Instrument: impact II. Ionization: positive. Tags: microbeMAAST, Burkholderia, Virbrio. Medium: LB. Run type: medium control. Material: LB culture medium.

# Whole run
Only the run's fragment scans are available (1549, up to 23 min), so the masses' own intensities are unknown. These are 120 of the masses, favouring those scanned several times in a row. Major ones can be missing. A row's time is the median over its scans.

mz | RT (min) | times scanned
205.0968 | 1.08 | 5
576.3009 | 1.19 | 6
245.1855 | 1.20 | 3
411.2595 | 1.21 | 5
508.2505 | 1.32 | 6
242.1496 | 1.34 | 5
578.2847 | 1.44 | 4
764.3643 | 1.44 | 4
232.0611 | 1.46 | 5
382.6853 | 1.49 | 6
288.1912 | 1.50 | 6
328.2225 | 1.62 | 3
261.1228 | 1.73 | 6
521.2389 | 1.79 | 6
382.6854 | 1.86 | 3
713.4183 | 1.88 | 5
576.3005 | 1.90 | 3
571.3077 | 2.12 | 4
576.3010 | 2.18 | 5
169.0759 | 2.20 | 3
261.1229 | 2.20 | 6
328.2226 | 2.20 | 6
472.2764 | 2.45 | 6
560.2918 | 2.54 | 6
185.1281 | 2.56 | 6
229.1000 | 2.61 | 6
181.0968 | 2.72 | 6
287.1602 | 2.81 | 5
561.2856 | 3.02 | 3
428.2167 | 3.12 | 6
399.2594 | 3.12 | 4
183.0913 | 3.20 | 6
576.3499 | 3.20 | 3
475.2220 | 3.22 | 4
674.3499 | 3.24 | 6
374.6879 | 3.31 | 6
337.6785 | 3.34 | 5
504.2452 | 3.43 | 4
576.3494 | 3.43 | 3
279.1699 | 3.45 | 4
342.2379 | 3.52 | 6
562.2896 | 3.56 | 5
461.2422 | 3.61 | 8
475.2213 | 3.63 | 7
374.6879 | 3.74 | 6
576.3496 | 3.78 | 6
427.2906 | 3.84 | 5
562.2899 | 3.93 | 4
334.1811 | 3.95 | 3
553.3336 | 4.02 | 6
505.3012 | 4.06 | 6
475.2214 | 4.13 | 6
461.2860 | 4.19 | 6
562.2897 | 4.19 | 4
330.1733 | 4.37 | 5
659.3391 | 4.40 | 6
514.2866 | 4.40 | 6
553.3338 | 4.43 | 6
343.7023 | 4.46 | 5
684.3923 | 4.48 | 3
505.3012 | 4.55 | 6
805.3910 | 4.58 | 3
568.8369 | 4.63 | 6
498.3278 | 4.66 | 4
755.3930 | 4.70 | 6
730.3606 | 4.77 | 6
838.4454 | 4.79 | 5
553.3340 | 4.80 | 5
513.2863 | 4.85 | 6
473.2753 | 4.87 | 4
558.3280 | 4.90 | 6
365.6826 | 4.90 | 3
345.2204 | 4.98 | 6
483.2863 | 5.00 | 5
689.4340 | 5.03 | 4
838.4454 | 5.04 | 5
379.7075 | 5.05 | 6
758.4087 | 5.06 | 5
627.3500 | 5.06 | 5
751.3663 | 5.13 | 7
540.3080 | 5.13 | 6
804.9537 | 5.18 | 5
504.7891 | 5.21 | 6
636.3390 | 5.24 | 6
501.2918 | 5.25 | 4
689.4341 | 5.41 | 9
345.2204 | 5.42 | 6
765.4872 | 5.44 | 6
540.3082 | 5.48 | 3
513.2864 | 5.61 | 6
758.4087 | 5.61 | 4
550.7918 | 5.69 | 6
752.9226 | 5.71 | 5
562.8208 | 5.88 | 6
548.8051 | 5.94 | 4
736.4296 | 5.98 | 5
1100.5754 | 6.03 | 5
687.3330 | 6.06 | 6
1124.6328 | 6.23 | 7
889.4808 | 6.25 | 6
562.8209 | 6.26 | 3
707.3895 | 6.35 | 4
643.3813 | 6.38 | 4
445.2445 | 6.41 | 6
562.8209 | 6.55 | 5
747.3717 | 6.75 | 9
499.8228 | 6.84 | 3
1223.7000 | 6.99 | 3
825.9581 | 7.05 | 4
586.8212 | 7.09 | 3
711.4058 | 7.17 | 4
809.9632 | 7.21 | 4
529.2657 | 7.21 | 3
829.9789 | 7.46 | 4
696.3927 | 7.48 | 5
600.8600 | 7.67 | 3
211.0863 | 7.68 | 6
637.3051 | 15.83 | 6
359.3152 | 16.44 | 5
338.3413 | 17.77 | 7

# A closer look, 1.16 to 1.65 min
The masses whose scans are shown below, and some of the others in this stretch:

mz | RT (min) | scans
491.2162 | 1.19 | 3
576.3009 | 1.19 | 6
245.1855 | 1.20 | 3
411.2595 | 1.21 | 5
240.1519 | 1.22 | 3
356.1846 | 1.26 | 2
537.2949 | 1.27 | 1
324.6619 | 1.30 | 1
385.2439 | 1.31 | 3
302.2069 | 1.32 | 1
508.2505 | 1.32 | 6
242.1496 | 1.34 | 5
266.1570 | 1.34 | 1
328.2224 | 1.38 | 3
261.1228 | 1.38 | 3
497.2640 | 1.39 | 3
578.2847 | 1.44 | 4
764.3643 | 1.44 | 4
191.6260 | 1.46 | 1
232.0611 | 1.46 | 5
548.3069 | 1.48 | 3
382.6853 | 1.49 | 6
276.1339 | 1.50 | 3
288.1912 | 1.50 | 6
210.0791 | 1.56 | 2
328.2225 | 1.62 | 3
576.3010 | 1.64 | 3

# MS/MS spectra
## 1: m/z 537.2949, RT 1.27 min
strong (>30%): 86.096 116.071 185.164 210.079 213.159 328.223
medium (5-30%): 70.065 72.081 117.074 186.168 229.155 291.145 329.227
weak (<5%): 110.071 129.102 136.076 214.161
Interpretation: Low-mass fragments fit 116.071 C5H10NO2+, 86.096 C5H12N+, 72.081 C4H10N+, 70.065 C4H8N+. Often a marker: 86.096 (leucine or isoleucine immonium); isomers are possible. No confident formula. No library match.

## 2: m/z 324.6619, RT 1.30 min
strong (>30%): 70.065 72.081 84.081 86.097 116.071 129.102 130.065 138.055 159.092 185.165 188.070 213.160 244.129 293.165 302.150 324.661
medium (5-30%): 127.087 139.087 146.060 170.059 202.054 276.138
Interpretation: Low-mass fragments fit 116.071 C5H10NO2+, 86.097 C5H12N+, 84.081 C5H10N+, 72.081 C4H10N+, 70.065 C4H8N+. Often a marker: 86.097 (leucine or isoleucine immonium), 84.081 (lysine or pipecolate immonium), 70.065 (proline immonium); isomers are possible. No confident formula. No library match.

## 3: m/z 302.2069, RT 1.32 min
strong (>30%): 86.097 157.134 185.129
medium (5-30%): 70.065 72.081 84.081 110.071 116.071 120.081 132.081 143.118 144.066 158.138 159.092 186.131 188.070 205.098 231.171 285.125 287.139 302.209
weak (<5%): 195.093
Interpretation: [M+H]+ of C14H27N3O4; a weak lead is Ala-Ile-Val, CCC(C)C(NC(=O)C(C)N)C(=O)NC(C(=O)O)C(C)C or something close to it. (p = 0.55).
Peaks: 70.065 = C4H8N+ | 72.081 = C4H10N+ | 84.081 = C5H10N+ | 86.097 = C5H12N+ | 110.071 = C5H8N3+ | 116.071 = C5H10NO2+ | 132.081 = C9H10N+ | 143.118 = C7H15N2O+ | 144.066 = C6H10NO3+ | 157.134 = C8H17N2O+ | 159.092 = C10H11N2+ | 185.129 = C9H17N2O2+ | 231.171 = C11H23N2O3+ (loss of C3H5NO) | 302.209 = C14H28N3O4+ precursor

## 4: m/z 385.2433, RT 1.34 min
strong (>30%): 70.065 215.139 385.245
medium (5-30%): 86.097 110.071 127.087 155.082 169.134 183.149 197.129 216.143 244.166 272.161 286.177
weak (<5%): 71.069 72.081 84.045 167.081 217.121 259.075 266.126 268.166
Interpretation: Likely formula C18H32N4O5 ([M+H]+, ion C18H33N4O5+). (p = 0.98). Likely class: Polypeptides.
Peaks: 70.065 = C4H8N+ | 84.045 = C4H6NO+ | 86.097 = C5H12N+ | 110.071 = C5H8N3+ | 127.087 = C6H11N2O+ | 155.082 = C7H11N2O2+ | 169.134 = C9H17N2O+ | 197.129 = C10H17N2O2+ | 215.139 = C10H19N2O3+ | 244.166 = C11H22N3O3+ | 272.161 = C12H22N3O4+ | 286.177 = C13H24N3O4+ (loss of C5H9NO) | 385.245 = C18H33N4O5+ precursor

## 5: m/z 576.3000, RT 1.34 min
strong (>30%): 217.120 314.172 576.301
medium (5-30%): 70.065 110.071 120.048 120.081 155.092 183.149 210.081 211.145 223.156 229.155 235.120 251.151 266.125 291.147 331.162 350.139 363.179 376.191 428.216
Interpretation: Best ion formula, uncertain: C23H42N7O10+. The call may need more than this one scan. (p = 0.57).
Peaks: 70.065 = C4H8N+ | 110.071 = C5H8N3+ | 155.092 = C6H11N4O+ | 211.145 = C11H19N2O2+ | 223.156 = C11H19N4O+ | 229.155 = C11H21N2O3+ | 235.120 = C11H15N4O2+ | 251.151 = C12H19N4O2+ | 291.147 = C14H19N4O3+ | 363.179 = C15H27N2O8+ | 428.216 = C18H30N5O7+ | 576.301 = C23H42N7O10+ precursor

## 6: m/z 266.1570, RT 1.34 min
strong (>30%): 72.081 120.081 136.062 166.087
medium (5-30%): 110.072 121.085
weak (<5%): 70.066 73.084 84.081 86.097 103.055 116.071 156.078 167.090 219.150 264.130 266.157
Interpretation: Low-mass fragments fit 72.081 C4H10N+. No confident formula. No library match.

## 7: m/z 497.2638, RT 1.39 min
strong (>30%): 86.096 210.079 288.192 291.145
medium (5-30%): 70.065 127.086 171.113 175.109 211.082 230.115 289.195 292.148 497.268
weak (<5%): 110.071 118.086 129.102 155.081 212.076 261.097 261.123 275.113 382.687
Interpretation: Low-mass fragments fit 86.096 C5H12N+, 70.065 C4H8N+. Often a marker: 86.096 (leucine or isoleucine immonium); isomers are possible. No confident formula. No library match.

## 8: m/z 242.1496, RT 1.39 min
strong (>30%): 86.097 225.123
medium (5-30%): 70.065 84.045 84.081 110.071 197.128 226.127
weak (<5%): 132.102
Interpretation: [M+H]+ of C11H19N3O3; a weak lead is CC(C)CC1NC(=O)C(CCC(N)=O)NC1=O or something close to it. (p = 0.60). Likely class: Carboxylic acids and derivatives.
Peaks: 70.065 = C4H8N+ | 84.045 = C4H6NO+ | 84.081 = C5H10N+ | 86.097 = C5H12N+ | 110.071 = C5H8N3+ | 132.102 = C6H14NO2+ | 197.128 = C10H17N2O2+ (loss of CH3NO) | 225.123 = C11H17N2O3+ (loss of NH3)

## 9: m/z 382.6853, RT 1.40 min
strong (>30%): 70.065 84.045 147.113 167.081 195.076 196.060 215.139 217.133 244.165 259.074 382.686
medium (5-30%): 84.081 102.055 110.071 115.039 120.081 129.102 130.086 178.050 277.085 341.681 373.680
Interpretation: Low-mass fragments fit 147.113 C6H15N2O2+, 115.039 C5H7O3+, 110.071 C5H8N3+, 102.055 C4H8NO2+, 84.081 C5H10N+, 84.045 C4H6NO+, 70.065 C4H8N+. Often a marker: 110.071 (histidine immonium), 84.081 (lysine or pipecolate immonium), 84.045 (glutamate or glutamine fragment); isomers are possible. No confident formula. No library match.

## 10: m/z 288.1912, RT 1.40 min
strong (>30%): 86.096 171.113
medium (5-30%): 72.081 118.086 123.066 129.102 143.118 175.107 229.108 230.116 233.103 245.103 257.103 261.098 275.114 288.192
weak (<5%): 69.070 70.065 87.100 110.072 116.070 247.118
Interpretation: Best ion formula, uncertain: C13H26N3O4+. (p = 0.72).
Chance of each structure for C13H25N3O4 [M+H]+: Leu-Gly-Val, CC(C)CC(N)C(=O)NCC(=O)NC(C(=O)O)C(C)C: 0.12 | Ile-Gly-Val, CCC(C)C(N)C(=O)NCC(=O)NC(C(=O)O)C(C)C: 0.09 | something else: 0.79
Peaks: 72.081 = C4H10N+ | 86.096 = C5H12N+ | 110.072 = C5H8N3+ | 116.070 = C5H10NO2+ | 118.086 = C5H12NO2+ | 123.066 = C4H11O4+ | 129.102 = C6H13N2O+ | 143.118 = C7H15N2O+ | 171.113 = C8H15N2O2+ | 175.107 = C7H15N2O3+ | 288.192 = C13H26N3O4+ precursor

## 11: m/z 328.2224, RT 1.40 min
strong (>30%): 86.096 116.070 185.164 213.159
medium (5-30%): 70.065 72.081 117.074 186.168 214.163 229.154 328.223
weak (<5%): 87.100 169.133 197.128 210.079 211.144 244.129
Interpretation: Likely formula C16H29N3O4 ([M+H]+, ion C16H30N3O4+). (p = 0.99). Likely class: Carboxylic acids and derivatives.
Chance of each structure for C16H29N3O4 [M+H]+: Ile-Val-Pro, CCC(C)C(N)C(=O)NC(C(=O)N1CCCC1C(=O)O)C(C)C: 0.10 | Val-Ile-Pro, CCC(C)C(NC(=O)C(N)C(C)C)C(=O)N1CCCC1C(=O)O: 0.08 | Leu-Val-Pro, CC(C)CC(N)C(=O)NC(C(=O)N1CCCC1C(=O)O)C(C)C: 0.06 | Val-Leu-Pro, CC(C)CC(NC(=O)C(N)C(C)C)C(=O)N1CCCC1C(=O)O: 0.04 | something else: 0.72
Peaks: 70.065 = C4H8N+ | 72.081 = C4H10N+ | 86.096 = C5H12N+ | 116.070 = C5H10NO2+ | 185.164 = C10H21N2O+ | 213.159 = C11H21N2O2+ | 229.154 = C11H21N2O3+ (loss of C5H9NO) | 328.223 = C16H30N3O4+ precursor

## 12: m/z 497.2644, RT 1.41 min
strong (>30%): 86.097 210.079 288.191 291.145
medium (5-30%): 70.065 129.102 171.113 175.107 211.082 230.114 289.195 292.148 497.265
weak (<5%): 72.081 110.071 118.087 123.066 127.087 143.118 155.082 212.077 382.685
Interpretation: Low-mass fragments fit 86.097 C5H12N+, 70.065 C4H8N+. Often a marker: 86.097 (leucine or isoleucine immonium); isomers are possible. No confident formula. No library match.

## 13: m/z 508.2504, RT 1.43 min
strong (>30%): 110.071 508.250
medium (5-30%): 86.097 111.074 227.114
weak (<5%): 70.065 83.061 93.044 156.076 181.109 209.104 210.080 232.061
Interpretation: The ion is C22H34N7O7+. (p = 0.94). Likely class: Polypeptides. A better scan would help confirm this.
Peaks: 86.097 = C5H12N+ | 110.071 = C5H8N3+ | 209.104 = C9H13N4O2+ | 508.250 = C22H34N7O7+ precursor

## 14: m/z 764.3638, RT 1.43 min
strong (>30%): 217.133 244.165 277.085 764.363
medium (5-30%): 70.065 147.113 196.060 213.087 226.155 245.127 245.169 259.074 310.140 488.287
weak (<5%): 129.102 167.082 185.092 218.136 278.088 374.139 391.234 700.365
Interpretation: Likely formula C35H53N7O10S ([M+H]+, ion C35H54N7O10S+). (p = 0.92). Likely class: Polypeptides.
Chance of each structure for C35H53N7O10S [M+H]+: CS(=O)CCC(NC(=O)C(N)CCC(=O)O)C(=O)N1CCCC1C(=O)NC(Cc1ccccc1)C(=O)N1CCCC1C(=O)NC(CCCCN)C(=O)O (in silico): 0.21 | something else: 0.79
Peaks: 70.065 = C4H8N+ | 129.102 = C6H13N2O+ | 147.113 = C6H15N2O2+ | 167.082 = C8H11N2O2+ | 185.092 = C8H13N2O3+ | 196.060 = C9H10NO4+ | 213.087 = C9H13N2O4+ | 217.133 = C13H17N2O+ | 226.155 = C11H20N3O2+ | 244.165 = C11H22N3O3+ | 700.365 = C34H50N7O9+ (loss of CH4OS) | 764.363 = C35H54N7O10S+ precursor

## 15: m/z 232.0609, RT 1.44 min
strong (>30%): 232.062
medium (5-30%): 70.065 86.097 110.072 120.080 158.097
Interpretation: Best ion formula, uncertain: C7H15NNaO4S+. A better scan would help confirm this.

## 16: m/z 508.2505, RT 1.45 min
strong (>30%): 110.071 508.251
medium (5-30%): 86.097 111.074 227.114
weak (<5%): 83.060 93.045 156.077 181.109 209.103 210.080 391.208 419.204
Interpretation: The ion is C22H34N7O7+. (p = 0.96).
Peaks: 86.097 = C5H12N+ | 110.071 = C5H8N3+ | 508.251 = C22H34N7O7+ precursor

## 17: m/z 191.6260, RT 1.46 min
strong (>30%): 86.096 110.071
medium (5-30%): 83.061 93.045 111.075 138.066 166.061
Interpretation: No confident formula. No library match.

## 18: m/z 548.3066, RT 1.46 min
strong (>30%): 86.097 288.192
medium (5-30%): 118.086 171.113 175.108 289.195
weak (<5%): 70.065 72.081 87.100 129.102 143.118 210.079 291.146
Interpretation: Low-mass fragments fit 118.086 C5H12NO2+, 86.097 C5H12N+. Often a marker: 86.097 (leucine or isoleucine immonium); isomers are possible. No confident formula. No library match.

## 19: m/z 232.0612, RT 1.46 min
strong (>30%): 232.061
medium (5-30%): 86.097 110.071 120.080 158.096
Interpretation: Likely 3[N-Morpholino]propane sulfonic acid, O=S(=O)(O)CCCN1CCOCC1 (C7H15NO4S, [M+Na]+). A better scan would help confirm this. (p = 0.80).
Chance of each structure for C7H15NO4S [M+Na]+: 3[N-Morpholino]propane sulfonic acid, O=S(=O)(O)CCCN1CCOCC1: 0.80 | something else: 0.20
Peaks: 86.097 = C5H12N+ | 232.061 = C7H15NNaO4S+ precursor

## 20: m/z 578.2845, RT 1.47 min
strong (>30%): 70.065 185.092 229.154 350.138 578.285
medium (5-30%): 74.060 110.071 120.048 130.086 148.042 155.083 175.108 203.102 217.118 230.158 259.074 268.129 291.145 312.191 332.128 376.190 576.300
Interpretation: Likely formula C24H43N5O9S ([M+H]+, ion C24H44N5O9S+). (p = 0.97). Likely class: Polypeptides.
Peaks: 70.065 = C4H8N+ | 74.060 = C3H8NO+ | 110.071 = C5H8N3+ | 120.048 = C4H10NOS+ | 130.086 = C6H12NO2+ | 148.042 = C5H10NO2S+ | 155.083 = C7H11N2O2+ | 175.108 = C7H15N2O3+ | 185.092 = C8H13N2O3+ | 203.102 = C8H15N2O4+ | 217.118 = C9H17N2O4+ | 229.154 = C11H21N2O3+ | 268.129 = C12H18N3O4+ | 332.128 = C13H22N3O5S+ | 350.138 = C13H24N3O6S+ | 376.190 = C16H30N3O5S+ | 578.285 = C24H44N5O9S+ precursor

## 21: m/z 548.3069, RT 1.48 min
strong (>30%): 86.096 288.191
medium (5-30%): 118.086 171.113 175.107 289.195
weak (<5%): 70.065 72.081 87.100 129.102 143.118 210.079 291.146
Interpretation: Low-mass fragments fit 118.086 C5H12NO2+, 86.096 C5H12N+. Often a marker: 86.096 (leucine or isoleucine immonium); isomers are possible. No confident formula. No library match.

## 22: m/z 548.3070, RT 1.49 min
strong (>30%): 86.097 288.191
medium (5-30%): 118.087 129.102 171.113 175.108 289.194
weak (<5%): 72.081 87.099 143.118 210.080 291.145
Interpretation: Low-mass fragments fit 118.087 C5H12NO2+, 86.097 C5H12N+. Often a marker: 86.097 (leucine or isoleucine immonium); isomers are possible. No confident formula. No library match.

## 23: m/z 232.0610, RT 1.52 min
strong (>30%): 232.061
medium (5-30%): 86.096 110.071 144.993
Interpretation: Likely 3[N-Morpholino]propane sulfonic acid, O=S(=O)(O)CCCN1CCOCC1 (C7H15NO4S, [M+Na]+). A better scan would help confirm this. (p = 0.80).
Chance of each structure for C7H15NO4S [M+Na]+: 3[N-Morpholino]propane sulfonic acid, O=S(=O)(O)CCCN1CCOCC1: 0.80 | something else: 0.20
Peaks: 86.096 = C5H12N+ | 144.993 = C3H6NaO3S+ (loss of C4H9NO) | 232.061 = C7H15NNaO4S+ precursor

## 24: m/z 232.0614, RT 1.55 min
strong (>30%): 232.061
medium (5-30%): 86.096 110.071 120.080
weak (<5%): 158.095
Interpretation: Likely 3[N-Morpholino]propane sulfonic acid, O=S(=O)(O)CCCN1CCOCC1 (C7H15NO4S, [M+Na]+). A better scan would help confirm this. (p = 0.78).
Chance of each structure for C7H15NO4S [M+Na]+: 3[N-Morpholino]propane sulfonic acid, O=S(=O)(O)CCCN1CCOCC1: 0.78 | something else: 0.22
Peaks: 86.096 = C5H12N+ | 232.061 = C7H15NNaO4S+ precursor

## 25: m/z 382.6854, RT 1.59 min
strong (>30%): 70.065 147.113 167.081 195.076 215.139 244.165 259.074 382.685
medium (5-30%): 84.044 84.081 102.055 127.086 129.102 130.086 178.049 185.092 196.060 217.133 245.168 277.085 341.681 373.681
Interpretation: Low-mass fragments fit 147.113 C6H15N2O2+, 102.055 C4H8NO2+, 84.081 C5H10N+, 84.044 C4H6NO+, 70.065 C4H8N+. Often a marker: 84.081 (lysine or pipecolate immonium), 84.044 (glutamate or glutamine fragment), 70.065 (proline immonium); isomers are possible. No confident formula. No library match.

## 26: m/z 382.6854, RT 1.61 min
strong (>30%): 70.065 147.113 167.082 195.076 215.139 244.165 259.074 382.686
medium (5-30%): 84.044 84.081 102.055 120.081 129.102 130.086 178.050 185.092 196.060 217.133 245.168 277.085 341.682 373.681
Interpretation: Low-mass fragments fit 147.113 C6H15N2O2+, 102.055 C4H8NO2+, 84.081 C5H10N+, 84.044 C4H6NO+, 70.065 C4H8N+. Often a marker: 84.081 (lysine or pipecolate immonium), 84.044 (glutamate or glutamine fragment), 70.065 (proline immonium); isomers are possible. No confident formula. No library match.

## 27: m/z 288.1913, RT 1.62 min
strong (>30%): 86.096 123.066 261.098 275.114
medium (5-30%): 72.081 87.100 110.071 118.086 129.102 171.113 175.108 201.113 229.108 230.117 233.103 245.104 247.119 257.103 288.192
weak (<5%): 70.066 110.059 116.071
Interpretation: Best ion formula, uncertain: C13H26N3O4+. (p = 0.72).
Chance of each structure for C13H25N3O4 [M+H]+: Leu-Gly-Val, CC(C)CC(N)C(=O)NCC(=O)NC(C(=O)O)C(C)C: 0.12 | Ile-Gly-Val, CCC(C)C(N)C(=O)NCC(=O)NC(C(=O)O)C(C)C: 0.09 | something else: 0.79
Peaks: 70.066 = C4H8N+ | 72.081 = C4H10N+ | 86.096 = C5H12N+ | 110.071 = C5H8N3+ | 116.071 = C5H10NO2+ | 118.086 = C5H12NO2+ | 123.066 = C4H11O4+ | 129.102 = C6H13N2O+ | 171.113 = C8H15N2O2+ | 175.108 = C7H15N2O3+ | 201.113 = C10H17O4+ (loss of C3H9N3) | 288.192 = C13H26N3O4+ precursor

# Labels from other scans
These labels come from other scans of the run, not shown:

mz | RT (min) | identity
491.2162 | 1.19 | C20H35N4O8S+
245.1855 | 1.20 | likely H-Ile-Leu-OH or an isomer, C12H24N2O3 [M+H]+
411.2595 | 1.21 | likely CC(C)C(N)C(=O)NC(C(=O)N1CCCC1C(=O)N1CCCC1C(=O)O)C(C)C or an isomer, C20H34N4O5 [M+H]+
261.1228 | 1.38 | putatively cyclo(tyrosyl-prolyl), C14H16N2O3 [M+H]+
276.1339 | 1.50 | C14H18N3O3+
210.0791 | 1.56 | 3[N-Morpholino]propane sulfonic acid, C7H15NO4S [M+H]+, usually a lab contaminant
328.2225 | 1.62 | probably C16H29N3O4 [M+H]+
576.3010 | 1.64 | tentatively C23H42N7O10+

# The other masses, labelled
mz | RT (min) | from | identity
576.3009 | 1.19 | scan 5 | tentatively C23H42N7O10+
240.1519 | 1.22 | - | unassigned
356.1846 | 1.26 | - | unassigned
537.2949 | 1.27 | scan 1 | unassigned
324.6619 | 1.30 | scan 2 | unassigned
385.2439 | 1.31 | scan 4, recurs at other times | probably C18H32N4O5 [M+H]+ (perhaps background, or a peak's tail)
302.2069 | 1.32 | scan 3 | tentatively Ala-Ile-Val or an isomer, C14H27N3O4 [M+H]+
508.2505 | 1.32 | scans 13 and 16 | probably C22H34N7O7+
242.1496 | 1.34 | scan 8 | tentatively CC(C)CC1NC(=O)C(CCC(N)=O)NC1=O or an isomer, C11H19N3O3 [M+H]+
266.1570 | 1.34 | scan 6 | unassigned
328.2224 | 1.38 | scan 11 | probably C16H29N3O4 [M+H]+
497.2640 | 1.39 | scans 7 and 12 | unassigned
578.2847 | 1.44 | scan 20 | probably C24H43N5O9S [M+H]+
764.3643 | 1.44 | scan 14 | probably C35H53N7O10S [M+H]+
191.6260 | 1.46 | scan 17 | unassigned
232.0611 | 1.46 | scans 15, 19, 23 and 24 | likely 3[N-Morpholino]propane sulfonic acid, C7H15NO4S [M+Na]+, usually a lab contaminant
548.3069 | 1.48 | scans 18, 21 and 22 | unassigned
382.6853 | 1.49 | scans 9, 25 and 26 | unassigned
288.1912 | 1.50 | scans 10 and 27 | tentatively C13H26N3O4+